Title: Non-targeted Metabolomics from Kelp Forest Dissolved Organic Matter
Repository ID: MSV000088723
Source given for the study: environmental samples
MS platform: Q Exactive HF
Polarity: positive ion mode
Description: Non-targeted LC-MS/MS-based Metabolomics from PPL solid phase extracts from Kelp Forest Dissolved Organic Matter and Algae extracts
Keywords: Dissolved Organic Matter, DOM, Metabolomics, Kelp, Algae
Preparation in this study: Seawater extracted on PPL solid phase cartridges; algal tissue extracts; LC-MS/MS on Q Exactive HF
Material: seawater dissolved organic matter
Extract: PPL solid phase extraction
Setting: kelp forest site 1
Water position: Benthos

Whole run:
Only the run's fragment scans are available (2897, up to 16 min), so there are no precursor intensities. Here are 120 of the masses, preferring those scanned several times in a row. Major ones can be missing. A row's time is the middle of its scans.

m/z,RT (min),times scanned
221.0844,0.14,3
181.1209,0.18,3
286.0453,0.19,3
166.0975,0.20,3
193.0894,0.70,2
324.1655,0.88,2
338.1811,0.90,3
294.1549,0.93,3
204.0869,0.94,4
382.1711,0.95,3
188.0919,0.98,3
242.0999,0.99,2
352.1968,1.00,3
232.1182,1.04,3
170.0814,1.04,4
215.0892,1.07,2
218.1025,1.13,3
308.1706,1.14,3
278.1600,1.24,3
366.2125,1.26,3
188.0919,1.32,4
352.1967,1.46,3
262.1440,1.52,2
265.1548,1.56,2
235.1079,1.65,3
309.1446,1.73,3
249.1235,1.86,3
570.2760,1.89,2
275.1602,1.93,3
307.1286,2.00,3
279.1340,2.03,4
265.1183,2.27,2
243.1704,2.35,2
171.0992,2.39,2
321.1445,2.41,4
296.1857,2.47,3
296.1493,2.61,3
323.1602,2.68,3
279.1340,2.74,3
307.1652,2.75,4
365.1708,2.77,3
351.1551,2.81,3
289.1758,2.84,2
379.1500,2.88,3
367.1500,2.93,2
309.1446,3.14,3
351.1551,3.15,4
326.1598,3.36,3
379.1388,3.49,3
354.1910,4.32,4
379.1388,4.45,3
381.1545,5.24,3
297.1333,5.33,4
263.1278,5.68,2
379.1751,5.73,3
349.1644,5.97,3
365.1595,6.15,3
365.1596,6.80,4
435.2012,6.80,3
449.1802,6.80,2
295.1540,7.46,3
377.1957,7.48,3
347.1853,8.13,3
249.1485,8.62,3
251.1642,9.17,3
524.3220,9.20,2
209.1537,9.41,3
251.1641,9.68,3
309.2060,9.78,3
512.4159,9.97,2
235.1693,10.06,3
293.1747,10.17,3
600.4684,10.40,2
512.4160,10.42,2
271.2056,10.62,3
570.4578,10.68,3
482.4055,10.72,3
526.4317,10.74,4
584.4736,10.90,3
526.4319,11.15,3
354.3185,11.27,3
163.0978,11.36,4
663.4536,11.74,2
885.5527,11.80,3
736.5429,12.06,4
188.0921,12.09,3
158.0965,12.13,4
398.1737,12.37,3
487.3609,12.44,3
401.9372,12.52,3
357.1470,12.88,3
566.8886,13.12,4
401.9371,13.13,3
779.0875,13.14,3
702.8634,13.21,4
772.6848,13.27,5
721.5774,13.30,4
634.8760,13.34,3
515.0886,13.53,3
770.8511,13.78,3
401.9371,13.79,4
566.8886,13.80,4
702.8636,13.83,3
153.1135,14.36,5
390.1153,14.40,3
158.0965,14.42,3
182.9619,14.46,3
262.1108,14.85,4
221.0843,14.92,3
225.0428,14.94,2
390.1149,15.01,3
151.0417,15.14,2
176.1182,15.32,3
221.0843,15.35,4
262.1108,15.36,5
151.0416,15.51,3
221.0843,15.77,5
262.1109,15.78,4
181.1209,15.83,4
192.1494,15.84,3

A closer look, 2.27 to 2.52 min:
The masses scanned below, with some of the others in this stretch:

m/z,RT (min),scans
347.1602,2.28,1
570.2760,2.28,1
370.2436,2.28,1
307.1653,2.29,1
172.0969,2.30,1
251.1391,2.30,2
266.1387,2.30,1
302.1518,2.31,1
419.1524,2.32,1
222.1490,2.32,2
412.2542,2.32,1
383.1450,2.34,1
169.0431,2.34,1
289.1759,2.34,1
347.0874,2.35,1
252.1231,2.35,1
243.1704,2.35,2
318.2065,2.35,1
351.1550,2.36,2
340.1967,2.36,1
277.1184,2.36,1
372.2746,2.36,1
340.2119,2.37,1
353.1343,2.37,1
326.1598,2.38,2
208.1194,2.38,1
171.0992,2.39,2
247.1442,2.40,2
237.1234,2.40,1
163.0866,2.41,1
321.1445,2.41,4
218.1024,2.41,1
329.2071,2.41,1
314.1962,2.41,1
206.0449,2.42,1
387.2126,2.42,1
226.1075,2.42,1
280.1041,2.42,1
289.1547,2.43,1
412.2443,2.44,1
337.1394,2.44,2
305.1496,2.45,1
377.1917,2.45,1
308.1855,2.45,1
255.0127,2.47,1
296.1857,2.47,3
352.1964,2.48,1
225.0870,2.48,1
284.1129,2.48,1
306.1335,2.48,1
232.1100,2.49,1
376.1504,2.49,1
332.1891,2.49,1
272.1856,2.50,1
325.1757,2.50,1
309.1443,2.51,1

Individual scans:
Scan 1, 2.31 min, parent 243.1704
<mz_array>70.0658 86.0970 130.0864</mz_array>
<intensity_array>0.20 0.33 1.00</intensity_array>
Likely formula C12H22N2O3 ([M+H]+, ion C12H23N2O3+). Class: Carboxylic acids and derivatives.
Fragment ions:
  m/z 130.0864 C6H12NO2+
  m/z 86.0970 C5H12N+
  m/z 70.0658 C4H8N+

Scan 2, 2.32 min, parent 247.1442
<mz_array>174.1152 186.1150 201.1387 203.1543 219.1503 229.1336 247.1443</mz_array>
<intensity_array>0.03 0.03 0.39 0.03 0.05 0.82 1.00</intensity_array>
Ion formula C14H19N2O2+; adduct and structure open.
Fragment ions:
  m/z 247.1443 C14H19N2O2+ precursor
  m/z 229.1336 C14H17N2O+
  m/z 219.1503 C13H19N2O+
  m/z 201.1387 C13H17N2+

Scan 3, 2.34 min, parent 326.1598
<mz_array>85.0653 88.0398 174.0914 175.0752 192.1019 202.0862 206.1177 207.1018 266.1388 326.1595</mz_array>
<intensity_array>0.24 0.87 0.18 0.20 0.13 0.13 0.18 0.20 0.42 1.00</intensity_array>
Likely formula C16H23NO6 ([M+H]+, ion C16H24NO6+).
Fragment ions:
  m/z 326.1595 C16H24NO6+ precursor
  m/z 266.1388 C14H20NO4+
  m/z 207.1018 C12H15O3+
  m/z 206.1177 C12H16NO2+
  m/z 192.1019 C11H14NO2+
  m/z 175.0752 C11H11O2+
  m/z 174.0914 C11H12NO+
  m/z 88.0398 C3H6NO2+
  m/z 85.0653 C5H9O+

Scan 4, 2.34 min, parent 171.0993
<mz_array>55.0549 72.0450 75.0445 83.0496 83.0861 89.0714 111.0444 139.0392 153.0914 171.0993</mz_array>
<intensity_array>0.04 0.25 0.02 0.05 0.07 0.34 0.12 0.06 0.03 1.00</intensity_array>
Low-mass fragments fit 111.0444 C6H7O2+, 75.0445 C3H7O2+.

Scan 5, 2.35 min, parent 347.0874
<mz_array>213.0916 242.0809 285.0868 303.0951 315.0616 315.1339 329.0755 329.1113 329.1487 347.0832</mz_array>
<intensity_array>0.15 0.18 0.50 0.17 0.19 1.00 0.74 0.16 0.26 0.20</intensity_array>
Ion formula probably C16H15N2O7+. This ion alone may not settle the call.

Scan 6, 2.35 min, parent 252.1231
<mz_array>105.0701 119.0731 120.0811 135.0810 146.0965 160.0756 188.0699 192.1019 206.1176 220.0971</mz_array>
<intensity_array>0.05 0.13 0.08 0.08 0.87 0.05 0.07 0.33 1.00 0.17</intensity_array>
Likely formula C13H17NO4 ([M+H]+, ion C13H18NO4+). Class: Carboxylic acids and derivatives.
Structure candidates for C13H17NO4 [M+H]+, most likely first:
  COC(=O)C(C)NC(Cc1ccccc1)C(=O)O (in silico) 0.10
  1-methyl hydrogen 3-phenyl-2(s),2'(s)-iminodipropionate, COC(=O)C(Cc1ccccc1)NC(C)C(=O)O 0.08
  CC(CC(=O)O)NC(Cc1ccccc1)C(=O)O (in silico) 0.04
  not listed 0.78
Fragment ions:
  m/z 220.0971 C12H14NO3+
  m/z 206.1176 C12H16NO2+
  m/z 192.1019 C11H14NO2+
  m/z 160.0756 C10H10NO+
  m/z 146.0965 C10H12N+
  m/z 135.0810 C9H11O+
  m/z 120.0811 C8H10N+
  m/z 119.0731 C8H9N+•
  m/z 105.0701 C8H9+

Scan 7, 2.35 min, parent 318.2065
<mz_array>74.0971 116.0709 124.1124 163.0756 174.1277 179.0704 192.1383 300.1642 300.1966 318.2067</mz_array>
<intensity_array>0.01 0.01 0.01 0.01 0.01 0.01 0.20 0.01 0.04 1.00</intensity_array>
Ion formula C19H28NO3+; adduct and structure open.
Fragment ions:
  m/z 318.2067 C19H28NO3+ precursor
  m/z 300.1966 C19H26NO2+
  m/z 192.1383 C12H18NO+
  m/z 179.0704 C10H11O3+
  m/z 174.1277 C12H16N+
  m/z 163.0756 C10H11O2+
  m/z 124.1124 C8H14N+
  m/z 116.0709 C5H10NO2+
  m/z 74.0971 C4H12N+

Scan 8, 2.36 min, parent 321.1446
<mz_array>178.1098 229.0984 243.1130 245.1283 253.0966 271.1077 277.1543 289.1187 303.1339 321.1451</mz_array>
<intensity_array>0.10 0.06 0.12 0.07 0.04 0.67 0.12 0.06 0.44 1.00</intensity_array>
Ion formula C16H21N2O5+; adduct and structure open.
Fragment ions:
  m/z 321.1451 C16H21N2O5+ precursor
  m/z 303.1339 C16H19N2O4+
  m/z 289.1187 C15H17N2O4+
  m/z 277.1543 C15H21N2O3+
  m/z 271.1077 C15H15N2O3+
  m/z 245.1283 C14H17N2O2+
  m/z 243.1130 C14H15N2O2+
  m/z 229.0984 C13H13N2O2+
  m/z 178.1098 C10H14N2O+•

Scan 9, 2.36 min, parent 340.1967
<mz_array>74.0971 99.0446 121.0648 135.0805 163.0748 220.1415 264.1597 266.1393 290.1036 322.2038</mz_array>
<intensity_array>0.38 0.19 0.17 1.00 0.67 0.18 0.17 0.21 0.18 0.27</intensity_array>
Low-mass fragments fit 135.0805 C9H11O+, 121.0648 C8H9O+, 99.0446 C5H7O2+, 74.0971 C4H12N+.

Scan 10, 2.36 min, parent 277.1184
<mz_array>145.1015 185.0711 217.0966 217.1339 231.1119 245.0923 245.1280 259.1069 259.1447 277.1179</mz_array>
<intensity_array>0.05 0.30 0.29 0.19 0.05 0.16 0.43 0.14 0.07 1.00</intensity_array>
Likely formula C14H16N2O4 ([M+H]+, ion C14H17N2O4+).
Fragment ions:
  m/z 277.1179 C14H17N2O4+ precursor
  m/z 245.0923 C13H13N2O3+
  m/z 217.0966 C12H13N2O2+
  m/z 185.0711 C11H9N2O+
  m/z 145.1015 C11H13+

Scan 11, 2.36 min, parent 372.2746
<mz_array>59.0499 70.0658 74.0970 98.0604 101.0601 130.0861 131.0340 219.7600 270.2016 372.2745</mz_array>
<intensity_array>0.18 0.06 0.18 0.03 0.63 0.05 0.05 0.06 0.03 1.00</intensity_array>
Likely formula C20H37NO5 ([M+H]+, ion C20H38NO5+).
Structure candidates for C20H37NO5 [M+H]+, most likely first:
  2-(pentadecanoylamino)pentanedioic acid, CCCCCCCCCCCCCCC(=O)NC(CCC(=O)O)C(=O)O (in silico) 0.16
  not listed 0.84
Fragment ions:
  m/z 372.2745 C20H38NO5+ precursor
  m/z 131.0340 C5H7O4+
  m/z 130.0861 C6H12NO2+
  m/z 101.0601 C5H9O2+
  m/z 98.0604 C5H8NO+
  m/z 74.0970 C4H12N+
  m/z 70.0658 C4H8N+
  m/z 59.0499 C3H7O+

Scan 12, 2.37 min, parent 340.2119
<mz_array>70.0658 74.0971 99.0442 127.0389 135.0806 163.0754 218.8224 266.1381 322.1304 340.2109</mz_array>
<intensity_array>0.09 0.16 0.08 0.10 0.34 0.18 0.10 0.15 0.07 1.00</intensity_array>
Likely formula C18H29NO5 ([M+H]+, ion C18H30NO5+).
Fragment ions:
  m/z 340.2109 C18H30NO5+ precursor
  m/z 163.0754 C10H11O2+
  m/z 135.0806 C9H11O+
  m/z 127.0389 C6H7O3+
  m/z 99.0442 C5H7O2+
  m/z 74.0971 C4H12N+
  m/z 70.0658 C4H8N+

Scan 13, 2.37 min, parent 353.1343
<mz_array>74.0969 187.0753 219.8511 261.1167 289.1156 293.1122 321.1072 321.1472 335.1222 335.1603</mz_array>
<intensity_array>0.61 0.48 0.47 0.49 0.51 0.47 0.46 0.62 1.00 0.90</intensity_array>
Ion formula probably C16H21N2O7+. This ion alone may not settle the call.

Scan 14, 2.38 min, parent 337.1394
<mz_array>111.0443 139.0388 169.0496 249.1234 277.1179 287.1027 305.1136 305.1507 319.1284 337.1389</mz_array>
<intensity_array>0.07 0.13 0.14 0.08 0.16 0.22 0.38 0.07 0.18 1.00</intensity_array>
Ion formula C16H21N2O6+; adduct and structure open.
Fragment ions:
  m/z 337.1389 C16H21N2O6+ precursor
  m/z 305.1136 C15H17N2O5+
  m/z 287.1027 C15H15N2O4+
  m/z 277.1179 C14H17N2O4+
  m/z 249.1234 C13H17N2O3+
  m/z 169.0496 C8H9O4+
  m/z 139.0388 C7H7O3+
  m/z 111.0443 C6H7O2+

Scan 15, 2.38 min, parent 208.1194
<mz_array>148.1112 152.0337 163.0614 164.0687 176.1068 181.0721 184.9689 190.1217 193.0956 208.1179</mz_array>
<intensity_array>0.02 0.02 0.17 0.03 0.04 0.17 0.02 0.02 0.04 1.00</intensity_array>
Losses from the precursor: C2H7N to 163.0614. Low-mass fragments fit 163.0614 C7H7N4O+.

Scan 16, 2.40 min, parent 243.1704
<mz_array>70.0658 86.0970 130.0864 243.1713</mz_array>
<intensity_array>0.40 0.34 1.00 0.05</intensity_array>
Likely formula C12H22N2O3 ([M+H]+, ion C12H23N2O3+). Class: Carboxylic acids and derivatives.
Fragment ions:
  m/z 243.1713 C12H23N2O3+ precursor
  m/z 130.0864 C6H12NO2+
  m/z 86.0970 C5H12N+
  m/z 70.0658 C4H8N+

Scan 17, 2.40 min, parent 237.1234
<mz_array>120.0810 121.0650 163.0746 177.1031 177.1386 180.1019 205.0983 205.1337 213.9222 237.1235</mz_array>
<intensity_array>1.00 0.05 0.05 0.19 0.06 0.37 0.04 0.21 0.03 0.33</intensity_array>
[M+H]+ of C12H16N2O3; a weak lead is methyl (2S)-2-[(2-aminoacetyl)amino]-3-phenylpropanoate, COC(=O)C(Cc1ccccc1)NC(=O)CN or something close to it. Class: Carboxylic acids and derivatives.
Fragment ions:
  m/z 237.1235 C12H17N2O3+ precursor
  m/z 180.1019 C10H14NO2+
  m/z 177.1031 C10H13N2O+
  m/z 121.0650 C8H9O+
  m/z 120.0810 C8H10N+

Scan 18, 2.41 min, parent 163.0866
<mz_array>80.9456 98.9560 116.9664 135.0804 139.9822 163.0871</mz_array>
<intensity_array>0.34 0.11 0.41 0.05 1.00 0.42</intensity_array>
Ion formula probably C9H11N2O+. Much of the strong signal is not assigned to this ion.

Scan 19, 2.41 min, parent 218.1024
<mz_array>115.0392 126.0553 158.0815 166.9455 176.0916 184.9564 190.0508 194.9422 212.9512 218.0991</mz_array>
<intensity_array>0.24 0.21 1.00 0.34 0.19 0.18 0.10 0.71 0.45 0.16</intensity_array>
Ion formula probably C9H16NO5+.

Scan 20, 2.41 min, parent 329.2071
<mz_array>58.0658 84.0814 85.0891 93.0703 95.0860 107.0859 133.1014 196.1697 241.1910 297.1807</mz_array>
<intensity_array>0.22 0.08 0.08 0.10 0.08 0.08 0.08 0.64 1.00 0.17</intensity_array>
Ion formula probably C16H29N2O5+. This ion alone may not settle the call.
Fragment ions:
  m/z 297.1807 C15H25N2O4+
  m/z 241.1910 C13H25N2O2+
  m/z 196.1697 C12H22NO+
  m/z 133.1014 C10H13+
  m/z 107.0859 C8H11+
  m/z 95.0860 C7H11+
  m/z 93.0703 C7H9+
  m/z 84.0814 C5H10N+
  m/z 58.0658 C3H8N+

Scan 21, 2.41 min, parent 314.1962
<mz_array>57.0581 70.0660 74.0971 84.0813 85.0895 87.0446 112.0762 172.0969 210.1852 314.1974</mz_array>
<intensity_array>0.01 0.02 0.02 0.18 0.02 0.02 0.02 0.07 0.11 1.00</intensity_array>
Likely formula C16H27NO5 ([M+H]+, ion C16H28NO5+).
Fragment ions:
  m/z 314.1974 C16H28NO5+ precursor
  m/z 210.1852 C13H24NO+
  m/z 172.0969 C8H14NO3+
  m/z 112.0762 C6H10NO+
  m/z 87.0446 C4H7O2+
  m/z 84.0813 C5H10N+
  m/z 74.0971 C4H12N+
  m/z 70.0660 C4H8N+

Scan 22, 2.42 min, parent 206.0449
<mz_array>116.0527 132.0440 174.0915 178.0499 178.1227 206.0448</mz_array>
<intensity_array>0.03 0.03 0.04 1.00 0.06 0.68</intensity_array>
Ion formula probably C10H8NO4+. The call may need more than this one scan.
Structure candidates for C10H7NO4 [M+H]+, most likely first:
  xanthurenic acid, O=C(O)c1cc(O)c2cccc(O)c2n1 0.41
  6-hydroxykynurenic acid, O=C(O)c1cc(=O)c2cc(O)ccc2[nH]1 0.03
  not listed 0.56
Fragment ions:
  m/z 206.0448 C10H8NO4+ precursor
  m/z 178.0499 C9H8NO3+

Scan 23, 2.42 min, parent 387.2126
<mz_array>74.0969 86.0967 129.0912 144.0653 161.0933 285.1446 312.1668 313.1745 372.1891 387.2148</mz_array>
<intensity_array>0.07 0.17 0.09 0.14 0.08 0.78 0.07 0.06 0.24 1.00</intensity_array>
Formula candidates: C18H31N2O7+, score 0.65. If right, neutral C18H30N2O7, [M+H]+. If C18H31N2O7+: fragments: 285.1446 C13H21N2O5+, 161.0933 C6H13N2O3+, 144.0653 C6H10NO3+, 129.0912 C7H13O2+, 86.0967 C5H12N+, 74.0969 C4H12N+.

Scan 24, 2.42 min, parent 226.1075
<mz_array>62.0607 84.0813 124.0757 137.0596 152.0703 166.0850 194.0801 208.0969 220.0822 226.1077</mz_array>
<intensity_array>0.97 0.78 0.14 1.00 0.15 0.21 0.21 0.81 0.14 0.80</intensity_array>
Likely formula C11H15NO4 ([M+H]+, ion C11H16NO4+).
Fragment ions:
  m/z 226.1077 C11H16NO4+ precursor
  m/z 208.0969 C11H14NO3+
  m/z 152.0703 C8H10NO2+
  m/z 137.0596 C8H9O2+
  m/z 124.0757 C7H10NO+
  m/z 84.0813 C5H10N+
  m/z 62.0607 C2H8NO+

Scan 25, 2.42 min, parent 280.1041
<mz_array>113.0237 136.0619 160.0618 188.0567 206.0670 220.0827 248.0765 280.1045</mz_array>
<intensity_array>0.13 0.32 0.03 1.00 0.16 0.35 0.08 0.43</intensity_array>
Likely formula C11H13N5O4 ([M+H]+, ion C11H14N5O4+). Class: Carboxylic acids and derivatives.
Structure candidates for C11H13N5O4 [M+H]+, most likely first:
  COC(=O)CC(Nc1ncnc2nc[nH]c12)C(=O)OC (in silico) 0.17
  not listed 0.83
Fragment ions:
  m/z 280.1045 C11H14N5O4+ precursor
  m/z 220.0827 C9H10N5O2+
  m/z 206.0670 C8H8N5O2+
  m/z 188.0567 C8H6N5O+
  m/z 136.0619 C5H6N5+
  m/z 113.0237 C5H5O3+

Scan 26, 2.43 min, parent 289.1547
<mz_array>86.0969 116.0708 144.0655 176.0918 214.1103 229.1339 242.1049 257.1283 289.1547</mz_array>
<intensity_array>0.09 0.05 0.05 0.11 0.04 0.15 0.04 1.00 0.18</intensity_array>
Tentatively COC(=O)c1ccc(C)cc1C1=NC(C)(C(C)C)C(=O)N1 (C16H20N2O3, [M+H]+).
Structure candidates for C16H20N2O3 [M+H]+, most likely first:
  COC(=O)c1ccc(C)cc1C1=NC(C)(C(C)C)C(=O)N1 0.61
  Imazamethabenz methyl (meta), COC(=O)c1cc(C)ccc1C1=NC(C)(C(C)C)C(=O)N1 0.16
  Rollipyrrole, C=CC1=C(C)C(=O)NC1(C=C1NC(=O)C(CC)=C1C)OC 0.06
  CCC1=C(C)C(=O)NC1=Cc1[nH]c(C)c(C(=O)OC)c1C 0.04
  not listed 0.13
Fragment ions:
  m/z 289.1547 C16H21N2O3+ precursor
  m/z 257.1283 C15H17N2O2+
  m/z 229.1339 C14H17N2O+
  m/z 144.0655 C6H10NO3+
  m/z 116.0708 C5H10NO2+
  m/z 86.0969 C5H12N+

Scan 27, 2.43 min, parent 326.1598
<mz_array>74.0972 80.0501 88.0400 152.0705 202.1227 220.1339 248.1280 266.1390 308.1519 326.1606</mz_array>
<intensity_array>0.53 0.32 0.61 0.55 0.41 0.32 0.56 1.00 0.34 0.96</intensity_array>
Likely formula C16H23NO6 ([M+H]+, ion C16H24NO6+).
Fragment ions:
  m/z 326.1606 C16H24NO6+ precursor
  m/z 266.1390 C14H20NO4+
  m/z 248.1280 C14H18NO3+
  m/z 220.1339 C13H18NO2+
  m/z 202.1227 C13H16NO+
  m/z 152.0705 C8H10NO2+
  m/z 88.0400 C3H6NO2+
  m/z 80.0501 C5H6N+
  m/z 74.0972 C4H12N+

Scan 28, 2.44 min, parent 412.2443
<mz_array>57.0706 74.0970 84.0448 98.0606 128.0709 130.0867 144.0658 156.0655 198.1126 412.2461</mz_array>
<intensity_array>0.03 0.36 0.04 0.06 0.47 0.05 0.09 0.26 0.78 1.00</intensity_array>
Formula candidates: C20H34N3O6+, score 0.82. If right, neutral C20H33N3O6, [M+H]+. If C20H34N3O6+: assigned ions: 198.1126 C10H16NO3+, 156.0655 C7H10NO3+, 144.0658 C6H10NO3+, 130.0867 C6H12NO2+, 128.0709 C6H10NO2+, 98.0606 C5H8NO+, 84.0448 C4H6NO+, 74.0970 C4H12N+.

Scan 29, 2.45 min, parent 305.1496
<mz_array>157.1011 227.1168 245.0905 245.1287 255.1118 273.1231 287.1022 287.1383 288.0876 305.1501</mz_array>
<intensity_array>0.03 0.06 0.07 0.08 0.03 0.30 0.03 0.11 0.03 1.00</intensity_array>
Likely formula C16H20N2O4 ([M+H]+, ion C16H21N2O4+).
Structure candidates for C16H20N2O4 [M+H]+, most likely first:
  Tomaymycin, CC=C1CC2C(OC)Nc3cc(O)c(OC)cc3C(=O)N2C1 0.13
  not listed 0.87
Fragment ions:
  m/z 305.1501 C16H21N2O4+ precursor
  m/z 273.1231 C15H17N2O3+
  m/z 245.1287 C14H17N2O2+
  m/z 157.1011 C12H13+

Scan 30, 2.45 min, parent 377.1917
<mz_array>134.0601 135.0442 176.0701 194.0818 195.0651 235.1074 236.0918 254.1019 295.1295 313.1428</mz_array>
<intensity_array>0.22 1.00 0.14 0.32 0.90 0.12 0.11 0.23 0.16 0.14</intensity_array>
Unassigned.

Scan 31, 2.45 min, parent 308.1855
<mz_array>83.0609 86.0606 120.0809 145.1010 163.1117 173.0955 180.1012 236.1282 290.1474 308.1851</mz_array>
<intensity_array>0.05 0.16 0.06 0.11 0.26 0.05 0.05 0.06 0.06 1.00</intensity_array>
Ion formula probably C17H26NO4+.
Fragment ions:
  m/z 308.1851 C17H26NO4+ precursor
  m/z 236.1282 C13H18NO3+
  m/z 173.0955 C12H13O+
  m/z 163.1117 C11H15O+
  m/z 145.1010 C11H13+
  m/z 120.0809 C8H10N+
  m/z 86.0606 C4H8NO+

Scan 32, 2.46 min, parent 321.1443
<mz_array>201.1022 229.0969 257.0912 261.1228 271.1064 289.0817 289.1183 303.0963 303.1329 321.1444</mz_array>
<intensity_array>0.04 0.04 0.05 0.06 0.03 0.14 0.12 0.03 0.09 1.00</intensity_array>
Ion formula probably C16H21N2O5+.

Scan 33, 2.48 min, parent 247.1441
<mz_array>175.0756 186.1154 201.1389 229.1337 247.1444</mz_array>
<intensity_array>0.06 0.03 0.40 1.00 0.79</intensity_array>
Ion formula C14H19N2O2+; adduct and structure open.
Fragment ions:
  m/z 247.1444 C14H19N2O2+ precursor
  m/z 229.1337 C14H17N2O+
  m/z 201.1389 C13H17N2+
  m/z 175.0756 C11H11O2+

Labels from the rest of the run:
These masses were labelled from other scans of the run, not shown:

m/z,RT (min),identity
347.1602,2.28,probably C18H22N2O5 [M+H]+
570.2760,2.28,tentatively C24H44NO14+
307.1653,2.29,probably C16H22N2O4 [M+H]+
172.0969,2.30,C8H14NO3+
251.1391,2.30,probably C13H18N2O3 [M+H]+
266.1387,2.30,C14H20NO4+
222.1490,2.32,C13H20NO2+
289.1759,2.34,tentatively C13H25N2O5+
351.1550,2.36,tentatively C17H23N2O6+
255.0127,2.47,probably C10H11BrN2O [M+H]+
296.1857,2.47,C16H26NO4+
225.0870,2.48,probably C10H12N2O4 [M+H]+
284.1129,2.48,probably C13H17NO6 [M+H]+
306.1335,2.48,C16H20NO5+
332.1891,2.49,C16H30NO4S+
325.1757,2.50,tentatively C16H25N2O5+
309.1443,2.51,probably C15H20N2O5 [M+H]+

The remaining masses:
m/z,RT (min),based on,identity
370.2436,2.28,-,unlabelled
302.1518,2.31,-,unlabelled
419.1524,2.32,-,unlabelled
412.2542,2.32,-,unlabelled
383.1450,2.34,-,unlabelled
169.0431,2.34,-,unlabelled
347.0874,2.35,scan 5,tentatively C16H15N2O7+
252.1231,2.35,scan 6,probably C13H17NO4 [M+H]+
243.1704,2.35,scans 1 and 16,probably C12H22N2O3 [M+H]+
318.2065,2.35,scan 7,C19H28NO3+
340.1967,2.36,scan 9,unlabelled
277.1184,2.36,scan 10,probably C14H16N2O4 [M+H]+
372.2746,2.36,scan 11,probably C20H37NO5 [M+H]+
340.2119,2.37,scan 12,probably C18H29NO5 [M+H]+
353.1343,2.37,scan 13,tentatively C16H21N2O7+
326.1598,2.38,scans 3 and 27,probably C16H23NO6 [M+H]+
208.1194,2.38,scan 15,unlabelled
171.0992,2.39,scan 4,unlabelled
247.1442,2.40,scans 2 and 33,C14H19N2O2+
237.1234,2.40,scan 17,"tentatively methyl (2S)-2-[(2-aminoacetyl)amino]-3-phenylpropanoate or an isomer, C12H16N2O3 [M+H]+"
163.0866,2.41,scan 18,tentatively C9H11N2O+ (the spectrum may be mixed)
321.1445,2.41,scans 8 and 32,C16H21N2O5+
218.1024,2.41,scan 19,tentatively C9H16NO5+
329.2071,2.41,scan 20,tentatively C16H29N2O5+
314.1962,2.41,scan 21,probably C16H27NO5 [M+H]+
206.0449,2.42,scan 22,tentatively C10H8NO4+
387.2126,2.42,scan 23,unlabelled
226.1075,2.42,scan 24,probably C11H15NO4 [M+H]+
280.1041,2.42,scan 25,probably C11H13N5O4 [M+H]+
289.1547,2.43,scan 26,"tentatively COC(=O)c1ccc(C)cc1C1=NC(C)(C(C)C)C(=O)N1, C16H20N2O3 [M+H]+"
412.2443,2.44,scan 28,unlabelled
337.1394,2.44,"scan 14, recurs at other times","C16H21N2O6+ (perhaps background, or a peak's tail)"
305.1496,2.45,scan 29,probably C16H20N2O4 [M+H]+
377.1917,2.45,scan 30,unlabelled
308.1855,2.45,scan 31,tentatively C17H26NO4+
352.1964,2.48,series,"probably an ethoxylated polymer, one of a series with steps of C2H4O"
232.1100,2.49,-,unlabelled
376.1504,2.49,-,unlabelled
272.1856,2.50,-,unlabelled